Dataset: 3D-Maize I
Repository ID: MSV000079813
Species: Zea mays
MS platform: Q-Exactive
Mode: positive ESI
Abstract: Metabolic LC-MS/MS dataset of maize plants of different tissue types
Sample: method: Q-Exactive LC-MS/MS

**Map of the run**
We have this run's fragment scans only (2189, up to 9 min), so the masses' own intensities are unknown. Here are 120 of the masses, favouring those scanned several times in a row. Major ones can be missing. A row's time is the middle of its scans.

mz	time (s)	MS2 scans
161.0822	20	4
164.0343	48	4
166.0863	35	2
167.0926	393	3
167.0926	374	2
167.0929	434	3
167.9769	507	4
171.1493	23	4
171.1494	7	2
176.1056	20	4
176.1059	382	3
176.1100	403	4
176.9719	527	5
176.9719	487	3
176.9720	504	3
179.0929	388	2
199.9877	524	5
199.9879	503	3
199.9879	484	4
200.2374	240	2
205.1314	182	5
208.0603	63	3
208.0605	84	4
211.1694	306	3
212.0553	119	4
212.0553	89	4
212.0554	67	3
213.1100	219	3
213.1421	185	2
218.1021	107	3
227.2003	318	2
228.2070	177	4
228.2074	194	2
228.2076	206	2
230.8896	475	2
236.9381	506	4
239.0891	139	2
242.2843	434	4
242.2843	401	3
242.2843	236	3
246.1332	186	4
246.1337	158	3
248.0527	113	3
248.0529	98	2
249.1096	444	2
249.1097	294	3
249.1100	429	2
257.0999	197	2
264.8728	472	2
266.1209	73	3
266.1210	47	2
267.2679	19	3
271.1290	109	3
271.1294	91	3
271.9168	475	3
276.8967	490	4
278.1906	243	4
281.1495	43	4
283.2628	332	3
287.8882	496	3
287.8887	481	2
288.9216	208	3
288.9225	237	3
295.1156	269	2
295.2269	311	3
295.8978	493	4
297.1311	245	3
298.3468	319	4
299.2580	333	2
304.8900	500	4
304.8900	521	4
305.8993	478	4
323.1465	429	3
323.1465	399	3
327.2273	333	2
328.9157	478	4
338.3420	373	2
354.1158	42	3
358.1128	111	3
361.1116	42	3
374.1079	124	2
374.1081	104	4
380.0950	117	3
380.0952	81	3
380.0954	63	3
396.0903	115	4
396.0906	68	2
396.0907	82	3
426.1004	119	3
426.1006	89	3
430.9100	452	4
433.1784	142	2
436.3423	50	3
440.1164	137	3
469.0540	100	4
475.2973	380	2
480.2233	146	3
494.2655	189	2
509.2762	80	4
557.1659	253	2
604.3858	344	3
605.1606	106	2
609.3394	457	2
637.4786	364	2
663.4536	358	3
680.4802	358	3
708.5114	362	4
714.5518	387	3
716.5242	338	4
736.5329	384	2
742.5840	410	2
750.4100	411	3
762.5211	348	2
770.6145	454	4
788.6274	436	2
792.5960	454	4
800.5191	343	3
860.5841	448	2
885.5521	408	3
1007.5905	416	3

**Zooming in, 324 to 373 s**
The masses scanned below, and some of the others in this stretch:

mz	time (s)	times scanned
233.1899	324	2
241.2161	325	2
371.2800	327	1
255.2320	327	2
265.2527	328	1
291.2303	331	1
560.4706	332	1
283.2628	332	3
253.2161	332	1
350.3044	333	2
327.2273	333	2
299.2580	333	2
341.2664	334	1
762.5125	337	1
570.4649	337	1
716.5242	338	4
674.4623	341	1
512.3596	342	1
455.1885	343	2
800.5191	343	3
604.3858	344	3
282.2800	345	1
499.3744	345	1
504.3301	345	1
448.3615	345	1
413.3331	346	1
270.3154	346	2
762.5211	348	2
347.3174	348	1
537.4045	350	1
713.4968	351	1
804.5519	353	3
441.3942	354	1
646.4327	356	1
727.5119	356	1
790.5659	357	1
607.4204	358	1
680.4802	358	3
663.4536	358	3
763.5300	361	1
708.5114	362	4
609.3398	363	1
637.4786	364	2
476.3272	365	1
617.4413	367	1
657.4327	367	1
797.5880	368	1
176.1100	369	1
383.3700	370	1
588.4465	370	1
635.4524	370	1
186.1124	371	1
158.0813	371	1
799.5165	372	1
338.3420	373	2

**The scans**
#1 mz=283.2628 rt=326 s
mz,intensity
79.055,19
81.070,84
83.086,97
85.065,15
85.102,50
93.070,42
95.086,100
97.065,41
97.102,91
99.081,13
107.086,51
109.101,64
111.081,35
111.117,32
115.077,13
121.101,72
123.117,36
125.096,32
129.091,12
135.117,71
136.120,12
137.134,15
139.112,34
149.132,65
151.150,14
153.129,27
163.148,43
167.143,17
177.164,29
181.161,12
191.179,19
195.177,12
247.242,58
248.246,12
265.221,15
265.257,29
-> Tentative: FA 18:1 (C18H34O2, [M+H]+). The chain is known only by its carbons and double bonds.
Assigned peaks: 79.055 C6H7+; 81.070 C6H9+; 83.086 C6H11+; 85.065 C5H9O+; 85.102 C6H13+; 93.070 C7H9+; 95.086 C7H11+; 97.065 C6H9O+; 97.102 C7H13+; 99.081 C6H11O+; 107.086 C8H11+; 109.101 C8H13+; 111.081 C7H11O+; 111.117 C8H15+; 121.101 C9H13+; 123.117 C9H15+; 125.096 C8H13O+; 135.117 C10H15+; 139.112 C9H15O+; 149.132 C11H17+; 167.143 C11H19O+

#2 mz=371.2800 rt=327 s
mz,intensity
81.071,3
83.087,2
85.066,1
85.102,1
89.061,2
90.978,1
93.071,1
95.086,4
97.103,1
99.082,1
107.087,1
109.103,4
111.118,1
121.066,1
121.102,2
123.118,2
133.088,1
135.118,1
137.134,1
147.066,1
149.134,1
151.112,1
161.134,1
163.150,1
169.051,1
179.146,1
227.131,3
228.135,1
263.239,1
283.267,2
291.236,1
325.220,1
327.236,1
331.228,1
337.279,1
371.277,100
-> Fragments with one fitting formula: 169.051 C9H5N4+, 151.112 C10H15O+, 147.066 C6H11O4+, 121.066 C8H9O+, 95.086 C7H11+.

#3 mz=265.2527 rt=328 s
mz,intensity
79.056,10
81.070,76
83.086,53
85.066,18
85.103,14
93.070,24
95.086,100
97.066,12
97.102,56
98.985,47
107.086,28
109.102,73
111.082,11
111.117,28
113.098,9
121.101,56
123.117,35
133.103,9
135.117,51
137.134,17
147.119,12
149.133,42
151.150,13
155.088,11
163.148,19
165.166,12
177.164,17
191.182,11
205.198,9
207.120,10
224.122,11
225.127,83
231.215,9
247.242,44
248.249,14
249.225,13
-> Comes out with scan 1, and the two masses fit one molecule, C18H34O2, as [M+H]+ there and [M+H-H2O]+ here. Going by this scan only: Mass differences fit H2O to 247.242. Fragments with one fitting formula: 163.148 C12H19+, 149.133 C11H17+, 135.117 C10H15+, 123.117 C9H15+, 121.101 C9H13+, 111.117 C8H15+, 109.102 C8H13+, 107.086 C8H11+, 97.102 C7H13+, 95.086 C7H11+, 93.070 C7H9+, 85.066 C5H9O+, 83.086 C6H11+, 81.070 C6H9+.

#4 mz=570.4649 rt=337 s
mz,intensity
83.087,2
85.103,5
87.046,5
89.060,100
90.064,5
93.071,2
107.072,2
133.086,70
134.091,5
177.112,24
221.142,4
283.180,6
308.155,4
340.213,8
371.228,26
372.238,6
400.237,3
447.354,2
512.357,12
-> Fragments with one fitting formula: 133.086 C6H13O3+, 89.060 C4H9O2+. Possible markers: 133.086 (polyethylene glycol unit), 89.060 (polyethylene glycol unit).

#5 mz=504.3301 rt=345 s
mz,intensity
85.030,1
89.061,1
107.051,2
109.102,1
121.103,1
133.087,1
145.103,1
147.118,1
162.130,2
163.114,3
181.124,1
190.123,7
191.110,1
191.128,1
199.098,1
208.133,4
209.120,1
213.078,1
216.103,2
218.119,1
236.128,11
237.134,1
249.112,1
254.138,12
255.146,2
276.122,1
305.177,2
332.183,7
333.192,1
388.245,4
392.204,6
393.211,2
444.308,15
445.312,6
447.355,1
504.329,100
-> Tentative composition C27H47NNaO6+.

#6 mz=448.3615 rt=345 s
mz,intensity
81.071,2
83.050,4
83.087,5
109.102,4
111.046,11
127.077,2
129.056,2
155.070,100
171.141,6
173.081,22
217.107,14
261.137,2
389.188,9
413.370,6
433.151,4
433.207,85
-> C24H50NO6+; most likely C24H46O6 as [M+NH4]+. No structure assigned.
Assigned peaks: 155.070 C8H11O3+; 173.081 C8H13O4+; 217.107 C10H17O5+

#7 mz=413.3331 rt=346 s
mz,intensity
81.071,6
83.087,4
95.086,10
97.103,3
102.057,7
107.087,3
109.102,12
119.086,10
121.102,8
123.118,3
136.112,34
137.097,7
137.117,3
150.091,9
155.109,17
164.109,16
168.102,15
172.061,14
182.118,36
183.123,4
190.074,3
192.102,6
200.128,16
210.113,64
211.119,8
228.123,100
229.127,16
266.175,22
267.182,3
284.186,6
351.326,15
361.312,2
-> Fragments with one fitting formula: 137.097 C9H13O+, 136.112 C9H14N+, 121.102 C9H13+, 119.086 C9H11+, 109.102 C8H13+, 95.086 C7H11+, 81.071 C6H9+.

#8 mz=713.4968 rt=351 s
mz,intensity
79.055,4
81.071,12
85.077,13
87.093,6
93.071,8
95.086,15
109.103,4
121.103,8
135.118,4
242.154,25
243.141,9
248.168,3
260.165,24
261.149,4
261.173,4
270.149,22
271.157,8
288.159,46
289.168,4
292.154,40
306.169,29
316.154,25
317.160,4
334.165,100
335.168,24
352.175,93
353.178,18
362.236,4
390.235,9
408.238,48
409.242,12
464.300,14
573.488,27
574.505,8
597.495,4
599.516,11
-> Fragments with one fitting formula: 95.086 C7H11+, 87.093 C4H11N2+.

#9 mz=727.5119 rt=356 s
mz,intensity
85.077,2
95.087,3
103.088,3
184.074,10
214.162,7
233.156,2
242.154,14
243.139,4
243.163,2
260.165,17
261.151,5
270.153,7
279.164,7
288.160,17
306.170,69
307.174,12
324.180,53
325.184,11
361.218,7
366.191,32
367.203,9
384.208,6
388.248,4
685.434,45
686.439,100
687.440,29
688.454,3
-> Tentative composition C40H73NO8P+. What was isolated is the M+1 isotope of that ion.

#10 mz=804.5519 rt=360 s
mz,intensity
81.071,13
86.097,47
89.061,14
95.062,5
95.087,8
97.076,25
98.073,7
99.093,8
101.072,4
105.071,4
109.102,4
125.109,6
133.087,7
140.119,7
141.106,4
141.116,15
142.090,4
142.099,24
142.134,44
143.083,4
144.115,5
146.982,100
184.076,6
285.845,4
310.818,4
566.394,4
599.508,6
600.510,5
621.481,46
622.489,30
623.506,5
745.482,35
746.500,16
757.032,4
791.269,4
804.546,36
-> Likely the lipid PC 36:4 (C44H80NO8P, [M+Na]+).
Assigned peaks: 86.097 C5H12N+; 95.087 C7H11+; 146.982 C2H5NaO4P+; 184.076 C12H10NO+; 600.510 C33H72NNaO4P+; 623.506 C41H67O4+; 745.482 C41H71NaO8P+ (C3H9N lost); 804.546 C44H80NNaO8P+ precursor

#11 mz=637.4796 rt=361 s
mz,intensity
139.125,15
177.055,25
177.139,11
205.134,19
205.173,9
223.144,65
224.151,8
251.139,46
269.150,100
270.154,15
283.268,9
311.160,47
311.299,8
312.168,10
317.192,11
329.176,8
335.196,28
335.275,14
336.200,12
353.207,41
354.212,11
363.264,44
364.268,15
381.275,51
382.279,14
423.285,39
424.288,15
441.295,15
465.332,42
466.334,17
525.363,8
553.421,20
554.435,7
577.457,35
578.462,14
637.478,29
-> Tentative composition C39H66NaO5+. Another ion of the same compound would help confirm this.

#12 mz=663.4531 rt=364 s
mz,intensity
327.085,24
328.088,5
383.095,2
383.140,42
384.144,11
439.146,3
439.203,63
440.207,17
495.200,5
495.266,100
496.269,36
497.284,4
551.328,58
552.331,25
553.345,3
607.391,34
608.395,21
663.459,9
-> Composition C42H64O4P+; not identified further.

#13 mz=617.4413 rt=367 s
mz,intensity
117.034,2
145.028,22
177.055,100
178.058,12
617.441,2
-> Tentatively COc1cc(C=CC(=O)OCC2COC(=O)CCCCCCCCCCCCCCCCCCCCCCCO2)ccc1O or a related isomer (C37H60O7, [M+H]+).
Assigned peaks: 145.028 C9H5O2+; 177.055 C10H9O3+; 617.441 C37H61O7+ precursor
Possible structures (probability): 32% COc1cc(C=CC(=O)OCC2COC(=O)CCCCCCCCCCCCCCCCCCCCCCCO2)ccc1O as [M+H]+; 9% COc1cc(C=CC(=O)OCCCCCCCCCCCCCCCCCCCCCCCC(=O)OCC(O)CO)ccc1O as [M+H-H2O]+; 59% not listed

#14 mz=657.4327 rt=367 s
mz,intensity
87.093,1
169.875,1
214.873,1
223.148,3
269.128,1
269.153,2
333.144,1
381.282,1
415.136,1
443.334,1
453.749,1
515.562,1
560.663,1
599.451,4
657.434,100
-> Composition C37H62NaO8+; not identified further. Another ion of the same compound would help confirm this.

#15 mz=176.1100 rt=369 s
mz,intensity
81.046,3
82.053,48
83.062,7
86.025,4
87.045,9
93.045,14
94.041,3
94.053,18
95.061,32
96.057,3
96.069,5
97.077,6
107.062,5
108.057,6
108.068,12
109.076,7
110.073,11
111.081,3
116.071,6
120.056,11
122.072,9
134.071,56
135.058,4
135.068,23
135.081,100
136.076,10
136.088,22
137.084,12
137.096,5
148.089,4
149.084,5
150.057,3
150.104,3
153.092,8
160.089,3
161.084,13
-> Unassigned.

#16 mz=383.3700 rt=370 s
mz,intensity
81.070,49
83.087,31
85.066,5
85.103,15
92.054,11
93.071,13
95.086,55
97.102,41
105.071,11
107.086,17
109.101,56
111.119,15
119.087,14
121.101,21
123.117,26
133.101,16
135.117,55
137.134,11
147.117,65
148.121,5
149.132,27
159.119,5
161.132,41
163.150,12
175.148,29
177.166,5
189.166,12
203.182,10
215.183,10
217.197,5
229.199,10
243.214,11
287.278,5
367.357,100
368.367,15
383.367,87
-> Tentative composition C28H47+.
Assigned peaks: 81.070 C6H9+; 93.071 C7H9+; 95.086 C7H11+; 97.102 C7H13+; 105.071 C8H9+; 107.086 C8H11+; 109.101 C8H13+; 121.101 C9H13+; 123.117 C9H15+; 133.101 C10H13+; 135.117 C10H15+; 147.117 C11H15+; 149.132 C11H17+; 161.132 C12H17+; 175.148 C13H19+; 383.367 C28H47+ precursor

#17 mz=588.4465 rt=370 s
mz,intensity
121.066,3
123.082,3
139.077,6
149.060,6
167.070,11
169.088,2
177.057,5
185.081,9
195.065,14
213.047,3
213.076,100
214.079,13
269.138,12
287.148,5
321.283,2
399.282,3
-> C32H62NO8+; most likely C32H58O8 as [M+NH4]+. No structure assigned. Class: Carboxylic acids and derivatives.
Assigned peaks: 149.060 C9H9O2+; 167.070 C9H11O3+; 185.081 C9H13O4+; 195.065 C10H11O4+; 213.076 C10H13O5+; 269.138 C14H21O5+
Possible structures for C32H58O8 [M+NH4]+ (probability): 27% tris(2-ethylhexyl) 2-acetyloxypropane-1,2,3-tricarboxylate, CCCCC(CC)COC(=O)CC(CC(=O)OCC(CC)CCCC)(OC(C)=O)C(=O)OCC(CC)CCCC; 73% not listed

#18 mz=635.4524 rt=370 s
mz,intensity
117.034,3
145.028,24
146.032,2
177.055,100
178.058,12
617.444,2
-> Tentatively COc1cc(C=CC(=O)OCCCCCCCCCCCCCCCCCCCCCCCC(=O)OCC(O)CO)ccc1O or a related isomer (C37H62O8, [M+H]+). Class: Cinnamic acids and derivatives.
Assigned peaks: 145.028 C9H5O2+; 177.055 C10H9O3+
Possible structures for C37H62O8 [M+H]+ (probability): 24% COc1cc(C=CC(=O)OCCCCCCCCCCCCCCCCCCCCCCCC(=O)OCC(O)CO)ccc1O; 3% COc1cc(C=CC(=O)OCC(O)COC(=O)CCCCCCCCCCCCCCCCCCCCCCCO)ccc1O (in silico); 73% not listed

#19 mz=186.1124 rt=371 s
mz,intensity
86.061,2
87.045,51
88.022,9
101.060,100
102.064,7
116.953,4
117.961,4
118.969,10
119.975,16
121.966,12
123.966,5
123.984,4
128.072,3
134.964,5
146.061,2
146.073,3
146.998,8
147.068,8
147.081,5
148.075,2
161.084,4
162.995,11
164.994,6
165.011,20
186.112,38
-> Composition C9H16NO3+; not identified further. A better scan would help confirm this.
Assigned peaks: 87.045 C4H7O2+ (C5H9NO lost); 101.060 C5H9O2+ (C4H7NO lost); 186.112 C9H16NO3+ precursor

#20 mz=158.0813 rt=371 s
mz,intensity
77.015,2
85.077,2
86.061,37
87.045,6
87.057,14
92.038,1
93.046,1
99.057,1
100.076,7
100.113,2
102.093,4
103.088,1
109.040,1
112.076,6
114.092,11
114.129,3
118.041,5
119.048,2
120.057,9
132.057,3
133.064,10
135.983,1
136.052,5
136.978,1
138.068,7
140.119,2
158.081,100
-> Tentative composition C7H12NO3+.
Assigned peaks: 86.061 C4H8NO+ (C3H4O2 lost); 87.045 C4H7O2+ (C3H5NO lost); 100.076 C5H10NO+ (C2H2O2 lost); 112.076 C6H10NO+ (CH2O2 lost); 114.092 C6H12NO+ (CO2 lost); 158.081 C7H12NO3+ precursor

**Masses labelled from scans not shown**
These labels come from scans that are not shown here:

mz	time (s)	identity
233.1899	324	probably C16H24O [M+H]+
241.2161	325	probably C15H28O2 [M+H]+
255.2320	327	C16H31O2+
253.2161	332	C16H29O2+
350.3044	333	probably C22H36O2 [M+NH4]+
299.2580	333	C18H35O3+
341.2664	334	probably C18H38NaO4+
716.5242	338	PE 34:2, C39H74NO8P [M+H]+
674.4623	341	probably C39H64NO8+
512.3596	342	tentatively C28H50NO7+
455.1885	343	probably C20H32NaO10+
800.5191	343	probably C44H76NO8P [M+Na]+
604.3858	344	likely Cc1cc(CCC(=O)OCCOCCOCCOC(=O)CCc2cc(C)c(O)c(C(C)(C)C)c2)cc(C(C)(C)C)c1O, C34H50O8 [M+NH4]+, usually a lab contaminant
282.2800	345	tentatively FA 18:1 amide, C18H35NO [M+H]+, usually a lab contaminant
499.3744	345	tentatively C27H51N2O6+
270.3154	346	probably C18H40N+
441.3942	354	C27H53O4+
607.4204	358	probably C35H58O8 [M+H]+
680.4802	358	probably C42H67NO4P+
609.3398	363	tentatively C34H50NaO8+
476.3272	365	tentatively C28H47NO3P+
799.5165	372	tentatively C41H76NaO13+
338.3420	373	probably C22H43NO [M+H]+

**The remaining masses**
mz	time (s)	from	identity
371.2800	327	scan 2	unlabelled
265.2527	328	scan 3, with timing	probably [M+H-H2O]+ of the molecule that gives 283.2628 (tentatively FA 18:1 or an isomer)
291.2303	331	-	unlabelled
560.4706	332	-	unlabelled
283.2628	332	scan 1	tentatively FA 18:1 or an isomer, C18H34O2 [M+H]+
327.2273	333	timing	probably [M+2Na-H]+ of the molecule that gives 283.2628 (tentatively FA 18:1 or an isomer)
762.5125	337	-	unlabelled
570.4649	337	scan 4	unlabelled
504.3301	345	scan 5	tentatively C27H47NNaO6+
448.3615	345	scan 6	probably C24H46O6 [M+NH4]+
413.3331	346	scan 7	unlabelled
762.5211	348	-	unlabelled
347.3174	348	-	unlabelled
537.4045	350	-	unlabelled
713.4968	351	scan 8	unlabelled
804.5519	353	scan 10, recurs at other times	likely PC 36:4, C44H80NO8P [M+Na]+ (perhaps background, or a peak's tail)
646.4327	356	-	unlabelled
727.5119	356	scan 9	perhaps an isotope peak of C40H73NO8P+
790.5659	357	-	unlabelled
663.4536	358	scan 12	probably C42H64O4P+
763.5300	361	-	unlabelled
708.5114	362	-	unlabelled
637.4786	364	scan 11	tentatively C39H66NaO5+
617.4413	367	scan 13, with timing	tentatively COc1cc(C=CC(=O)OCC2COC(=O)CCCCCCCCCCCCCCCCCCCCCCCO2)ccc1O or an isomer, C37H60O7 [M+H]+, though it may just be [M+H-H2O]+ of the molecule that gives 635.4524 (C37H62O8)
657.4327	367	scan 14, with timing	probably [M+Na]+ of the molecule that gives 635.4524 (C37H62O8)
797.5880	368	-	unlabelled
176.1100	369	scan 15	unlabelled
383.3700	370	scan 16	tentatively C28H47+
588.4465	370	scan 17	probably C32H58O8 [M+NH4]+
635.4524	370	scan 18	tentatively COc1cc(C=CC(=O)OCCCCCCCCCCCCCCCCCCCCCCCC(=O)OCC(O)CO)ccc1O or an isomer, C37H62O8 [M+H]+
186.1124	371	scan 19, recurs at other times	probably C9H16NO3+ (perhaps background, or a peak's tail)
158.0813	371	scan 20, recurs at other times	tentatively C7H12NO3+ (perhaps background, or a peak's tail)

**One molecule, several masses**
- At 332 s, 3 masses probably come from one molecule, tentatively FA 18:1 or an isomer (C18H34O2): 283.2628 [M+H]+, 265.2527 [M+H-H2O]+ and 327.2273 [M+2Na-H]+.
- At 370 s, 2 masses probably come from one molecule, tentatively COc1cc(C=CC(=O)OCCCCCCCCCCCCCCCCCCCCCCCC(=O)OCC(O)CO)ccc1O or an isomer (C37H62O8): 635.4524 [M+H]+ and 657.4327 [M+Na]+.